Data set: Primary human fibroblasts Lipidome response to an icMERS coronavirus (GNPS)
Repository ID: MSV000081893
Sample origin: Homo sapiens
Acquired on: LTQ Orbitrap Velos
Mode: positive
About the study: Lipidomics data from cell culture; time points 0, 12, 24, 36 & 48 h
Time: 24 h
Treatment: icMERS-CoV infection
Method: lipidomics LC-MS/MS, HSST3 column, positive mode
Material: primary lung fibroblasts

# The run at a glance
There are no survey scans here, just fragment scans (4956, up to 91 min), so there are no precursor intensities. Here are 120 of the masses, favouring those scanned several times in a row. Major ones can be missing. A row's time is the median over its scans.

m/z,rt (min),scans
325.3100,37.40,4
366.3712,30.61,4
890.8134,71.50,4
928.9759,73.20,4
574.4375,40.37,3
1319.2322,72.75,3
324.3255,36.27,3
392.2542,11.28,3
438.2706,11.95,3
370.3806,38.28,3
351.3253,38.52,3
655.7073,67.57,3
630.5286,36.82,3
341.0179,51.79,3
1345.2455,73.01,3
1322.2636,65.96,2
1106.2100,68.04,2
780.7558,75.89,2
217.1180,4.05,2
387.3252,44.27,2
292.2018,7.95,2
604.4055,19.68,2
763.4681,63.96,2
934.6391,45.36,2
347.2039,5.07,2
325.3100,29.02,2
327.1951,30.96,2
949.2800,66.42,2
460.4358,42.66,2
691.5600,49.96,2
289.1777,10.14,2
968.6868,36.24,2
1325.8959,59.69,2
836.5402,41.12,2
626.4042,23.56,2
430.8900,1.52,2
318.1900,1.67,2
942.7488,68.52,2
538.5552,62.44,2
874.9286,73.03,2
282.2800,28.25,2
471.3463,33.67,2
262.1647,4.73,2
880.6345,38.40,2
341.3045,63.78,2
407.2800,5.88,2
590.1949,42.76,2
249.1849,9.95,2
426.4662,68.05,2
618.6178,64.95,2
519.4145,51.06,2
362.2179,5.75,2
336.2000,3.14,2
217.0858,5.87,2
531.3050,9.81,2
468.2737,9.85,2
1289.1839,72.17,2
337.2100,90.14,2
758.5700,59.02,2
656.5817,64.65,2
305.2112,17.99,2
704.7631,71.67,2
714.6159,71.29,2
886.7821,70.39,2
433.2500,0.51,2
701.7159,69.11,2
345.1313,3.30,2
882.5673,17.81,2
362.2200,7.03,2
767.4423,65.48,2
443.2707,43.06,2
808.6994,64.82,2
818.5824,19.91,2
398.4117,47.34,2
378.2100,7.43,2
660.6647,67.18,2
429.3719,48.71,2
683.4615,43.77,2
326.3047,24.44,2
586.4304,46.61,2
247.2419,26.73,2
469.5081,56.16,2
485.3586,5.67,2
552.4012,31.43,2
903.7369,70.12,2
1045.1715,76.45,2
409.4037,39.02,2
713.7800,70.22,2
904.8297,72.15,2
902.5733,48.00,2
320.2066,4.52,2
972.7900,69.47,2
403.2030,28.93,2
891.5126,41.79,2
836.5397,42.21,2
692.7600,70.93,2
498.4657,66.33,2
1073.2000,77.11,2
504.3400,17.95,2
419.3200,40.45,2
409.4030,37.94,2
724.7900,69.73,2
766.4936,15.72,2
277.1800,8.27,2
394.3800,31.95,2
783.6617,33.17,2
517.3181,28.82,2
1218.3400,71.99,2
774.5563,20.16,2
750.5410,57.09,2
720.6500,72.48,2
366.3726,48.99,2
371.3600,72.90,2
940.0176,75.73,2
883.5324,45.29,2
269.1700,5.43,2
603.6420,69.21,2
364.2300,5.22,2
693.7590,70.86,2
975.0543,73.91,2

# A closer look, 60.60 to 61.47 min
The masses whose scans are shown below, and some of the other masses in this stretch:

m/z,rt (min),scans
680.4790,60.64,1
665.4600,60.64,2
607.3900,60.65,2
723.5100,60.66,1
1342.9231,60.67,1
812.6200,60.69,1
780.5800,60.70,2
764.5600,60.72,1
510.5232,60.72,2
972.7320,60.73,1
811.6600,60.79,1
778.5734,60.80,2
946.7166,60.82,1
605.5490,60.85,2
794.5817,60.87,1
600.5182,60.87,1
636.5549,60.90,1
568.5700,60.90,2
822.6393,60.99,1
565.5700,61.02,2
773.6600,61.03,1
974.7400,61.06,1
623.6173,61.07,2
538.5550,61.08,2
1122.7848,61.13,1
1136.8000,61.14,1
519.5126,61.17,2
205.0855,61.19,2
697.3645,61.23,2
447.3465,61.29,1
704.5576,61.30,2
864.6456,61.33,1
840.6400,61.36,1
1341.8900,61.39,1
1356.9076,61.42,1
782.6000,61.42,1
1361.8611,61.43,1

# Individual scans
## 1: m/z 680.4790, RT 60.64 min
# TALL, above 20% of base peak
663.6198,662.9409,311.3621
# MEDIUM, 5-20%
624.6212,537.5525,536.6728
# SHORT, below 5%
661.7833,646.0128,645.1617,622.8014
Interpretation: Best ion formula, uncertain: C42H67NO4P+. This ion alone may not settle the call. Some main peaks are unassigned, so the spectrum may be mixed.

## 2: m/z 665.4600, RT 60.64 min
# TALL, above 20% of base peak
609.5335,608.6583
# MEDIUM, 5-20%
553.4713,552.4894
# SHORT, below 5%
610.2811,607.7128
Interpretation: Best ion formula, uncertain: C42H64O4P+. What was isolated is the M+2 isotope of that ion.

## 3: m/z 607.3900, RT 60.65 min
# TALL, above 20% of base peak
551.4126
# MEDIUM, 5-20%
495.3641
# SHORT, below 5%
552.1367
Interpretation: Best ion formula, uncertain: C38H56O4P+. This scan alone may not settle the call.

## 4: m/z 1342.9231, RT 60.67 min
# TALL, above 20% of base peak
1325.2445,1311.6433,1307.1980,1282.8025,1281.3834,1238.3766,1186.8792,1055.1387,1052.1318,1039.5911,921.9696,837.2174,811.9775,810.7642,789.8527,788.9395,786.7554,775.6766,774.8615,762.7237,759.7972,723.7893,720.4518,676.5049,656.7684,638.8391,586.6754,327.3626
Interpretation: Best ion formula, uncertain: C84H130NO8P2+. This ion alone may not settle the call. Some main peaks are unassigned, so the spectrum may be mixed.

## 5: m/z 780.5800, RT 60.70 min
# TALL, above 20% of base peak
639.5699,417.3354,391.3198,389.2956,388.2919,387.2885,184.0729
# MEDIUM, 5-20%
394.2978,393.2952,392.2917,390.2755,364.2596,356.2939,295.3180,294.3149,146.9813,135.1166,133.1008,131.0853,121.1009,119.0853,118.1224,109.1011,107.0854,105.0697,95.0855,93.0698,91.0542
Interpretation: Small ions: 121.1009 C9H13+, 119.0853 C9H11+, 118.1224 C6H16NO+, 95.0855 C7H11+, 93.0698 C7H9+.

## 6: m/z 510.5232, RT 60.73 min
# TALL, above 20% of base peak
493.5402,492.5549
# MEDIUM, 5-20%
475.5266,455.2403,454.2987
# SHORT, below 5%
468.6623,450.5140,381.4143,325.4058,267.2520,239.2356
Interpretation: Best ion formula, uncertain: C33H68NO2+. This scan alone may not settle the call.

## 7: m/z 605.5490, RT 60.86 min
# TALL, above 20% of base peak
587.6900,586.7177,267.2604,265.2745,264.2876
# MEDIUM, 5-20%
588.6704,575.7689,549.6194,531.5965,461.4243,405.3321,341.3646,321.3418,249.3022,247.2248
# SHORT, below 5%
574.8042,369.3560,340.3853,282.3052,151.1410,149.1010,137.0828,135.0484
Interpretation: Best ion formula, uncertain: C39H73O4+. This scan alone may not settle the call.

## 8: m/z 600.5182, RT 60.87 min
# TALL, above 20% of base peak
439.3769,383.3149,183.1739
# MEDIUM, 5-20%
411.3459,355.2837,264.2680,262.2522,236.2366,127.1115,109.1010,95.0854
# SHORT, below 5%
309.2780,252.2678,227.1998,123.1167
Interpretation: Fragments: 439.3769 C27H51O4+, 383.3149 C23H43O4+, 183.1739 C12H23O+. triacylglycerol; TG 32:0; C35H66O6; [M+NH4]+.

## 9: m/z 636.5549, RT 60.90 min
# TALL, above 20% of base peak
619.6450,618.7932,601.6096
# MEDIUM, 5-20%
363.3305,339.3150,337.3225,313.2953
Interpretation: Likely inorganic or metal-containing ion. This scan alone may not settle the call. Estimated probability 0.78.

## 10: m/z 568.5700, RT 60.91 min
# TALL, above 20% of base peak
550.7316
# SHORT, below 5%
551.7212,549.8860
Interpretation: Likely inorganic or metal-containing ion. Estimated probability 0.65.

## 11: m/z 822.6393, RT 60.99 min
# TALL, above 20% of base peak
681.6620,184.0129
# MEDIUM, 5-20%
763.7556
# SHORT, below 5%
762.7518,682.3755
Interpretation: Best ion formula, uncertain: C48H89NO7P+. This scan alone may not settle the call.

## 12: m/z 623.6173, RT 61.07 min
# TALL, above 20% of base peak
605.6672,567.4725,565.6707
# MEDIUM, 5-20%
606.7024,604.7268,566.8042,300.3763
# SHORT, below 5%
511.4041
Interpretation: Likely inorganic or metal-containing ion. Estimated probability 0.65.

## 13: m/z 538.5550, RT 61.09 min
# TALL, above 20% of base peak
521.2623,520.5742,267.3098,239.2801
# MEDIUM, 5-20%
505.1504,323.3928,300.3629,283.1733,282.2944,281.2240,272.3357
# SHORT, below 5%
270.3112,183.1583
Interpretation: Composition C35H72NO2+; not identified further. This scan alone may not settle the call. Some main peaks are unassigned, so the spectrum may be mixed.

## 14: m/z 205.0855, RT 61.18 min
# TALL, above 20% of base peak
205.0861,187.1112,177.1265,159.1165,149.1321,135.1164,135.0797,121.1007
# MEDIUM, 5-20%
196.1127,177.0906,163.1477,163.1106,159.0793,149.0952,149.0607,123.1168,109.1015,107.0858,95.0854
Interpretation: Composition C12H13O3+; not identified further.

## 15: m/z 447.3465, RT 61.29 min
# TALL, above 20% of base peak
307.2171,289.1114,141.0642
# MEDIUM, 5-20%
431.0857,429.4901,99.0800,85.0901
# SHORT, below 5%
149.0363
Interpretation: Best ion formula, uncertain: C28H47O4+. This scan alone may not settle the call. Some main peaks are unassigned, so the spectrum may be mixed.

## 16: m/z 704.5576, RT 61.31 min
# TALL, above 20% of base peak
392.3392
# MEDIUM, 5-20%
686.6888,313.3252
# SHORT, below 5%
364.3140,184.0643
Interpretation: Composition C39H79NO7P+; not identified further. Estimated probability 0.97. Class: Glycerophospholipids. This scan alone may not settle the call.

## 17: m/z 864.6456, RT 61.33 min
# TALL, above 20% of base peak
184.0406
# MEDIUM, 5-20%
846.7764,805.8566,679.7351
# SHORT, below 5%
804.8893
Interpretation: Best ion formula, uncertain: C50H91NO8P+.

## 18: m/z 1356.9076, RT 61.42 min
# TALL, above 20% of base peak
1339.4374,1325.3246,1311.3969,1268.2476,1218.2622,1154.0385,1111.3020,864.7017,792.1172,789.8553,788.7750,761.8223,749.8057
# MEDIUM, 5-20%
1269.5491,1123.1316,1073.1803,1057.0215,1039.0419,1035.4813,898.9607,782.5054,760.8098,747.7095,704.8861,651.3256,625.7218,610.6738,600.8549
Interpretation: Best ion formula, uncertain: C68H130N3O23+. This ion alone may not settle the call. Some main peaks are unassigned, so the spectrum may be mixed.

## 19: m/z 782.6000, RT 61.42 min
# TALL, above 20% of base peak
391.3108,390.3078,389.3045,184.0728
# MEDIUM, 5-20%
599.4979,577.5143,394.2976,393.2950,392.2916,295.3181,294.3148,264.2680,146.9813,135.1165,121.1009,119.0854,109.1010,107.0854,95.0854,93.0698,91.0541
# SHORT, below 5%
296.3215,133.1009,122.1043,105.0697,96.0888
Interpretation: Small ions: 121.1009 C9H13+, 119.0854 C9H11+, 107.0854 C8H11+, 95.0854 C7H11+, 93.0698 C7H9+.

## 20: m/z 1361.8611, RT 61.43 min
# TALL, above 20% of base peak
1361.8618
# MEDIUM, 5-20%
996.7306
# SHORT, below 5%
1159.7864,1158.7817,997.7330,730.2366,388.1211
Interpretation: Ion C68H126N2NaO23+, likely [M+Na]+ of C68H126N2O23; structure open. Estimated probability 0.85.
Ranked candidates for C68H126N2O23 [M+Na]+: Gb4Cer d18:1/24:0, CCCCCCCCCCCCCC=CC(O)C(COC1OC(CO)C(OC2OC(CO)C(OC3OC(CO)C(O)C(OC4OC(CO)C(O)C(O)C4NC(C)=O)C3O)C(O)C2O)C(O)C1O)NC(=O)CCCCCCCCCCCCCCCCCCCCCCC, p=12%; something else, p=88%

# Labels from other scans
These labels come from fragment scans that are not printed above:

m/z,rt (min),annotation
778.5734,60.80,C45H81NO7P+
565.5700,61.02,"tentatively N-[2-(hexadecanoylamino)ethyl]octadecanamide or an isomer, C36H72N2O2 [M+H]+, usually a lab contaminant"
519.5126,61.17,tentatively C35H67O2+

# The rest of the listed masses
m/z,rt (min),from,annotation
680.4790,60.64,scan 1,tentatively C42H67NO4P+ (the spectrum may be mixed)
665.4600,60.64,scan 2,perhaps an isotope peak of C42H64O4P+
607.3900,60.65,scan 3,tentatively C38H56O4P+
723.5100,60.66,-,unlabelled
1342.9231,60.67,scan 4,tentatively C84H130NO8P2+ (the spectrum may be mixed)
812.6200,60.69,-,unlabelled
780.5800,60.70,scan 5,unlabelled
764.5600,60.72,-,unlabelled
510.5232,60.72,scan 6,tentatively C33H68NO2+
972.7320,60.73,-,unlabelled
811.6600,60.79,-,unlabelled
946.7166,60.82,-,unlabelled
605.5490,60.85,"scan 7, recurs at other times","tentatively C39H73O4+ (perhaps background, or a peak's tail)"
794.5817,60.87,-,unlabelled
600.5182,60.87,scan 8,"TG 32:0, C35H66O6 [M+NH4]+"
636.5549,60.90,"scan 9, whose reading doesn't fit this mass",unlabelled
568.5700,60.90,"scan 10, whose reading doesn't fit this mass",unlabelled
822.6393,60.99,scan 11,tentatively C48H89NO7P+
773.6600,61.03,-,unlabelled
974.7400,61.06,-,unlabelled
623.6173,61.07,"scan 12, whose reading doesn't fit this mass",unlabelled
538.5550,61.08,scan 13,probably C35H72NO2+ (the spectrum may be mixed)
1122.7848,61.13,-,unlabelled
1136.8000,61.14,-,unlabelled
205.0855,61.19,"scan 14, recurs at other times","probably C12H13O3+ (perhaps background, or a peak's tail)"
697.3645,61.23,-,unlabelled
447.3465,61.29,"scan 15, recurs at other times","tentatively C28H47O4+ (the spectrum may be mixed) (perhaps background, or a peak's tail)"
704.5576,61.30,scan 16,probably C39H79NO7P+
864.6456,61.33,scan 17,tentatively C50H91NO8P+
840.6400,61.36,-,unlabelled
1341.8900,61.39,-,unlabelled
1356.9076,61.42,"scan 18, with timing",probably [M+NH4]+ of the molecule that gives 1361.8611 (C68H126N2O23)
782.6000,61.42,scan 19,unlabelled
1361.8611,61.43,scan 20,probably C68H126N2O23 [M+Na]+

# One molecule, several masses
- At 61.43 min, 2 masses probably come from one molecule, C68H126N2O23: 1361.8611 [M+Na]+ and 1356.9076 [M+NH4]+.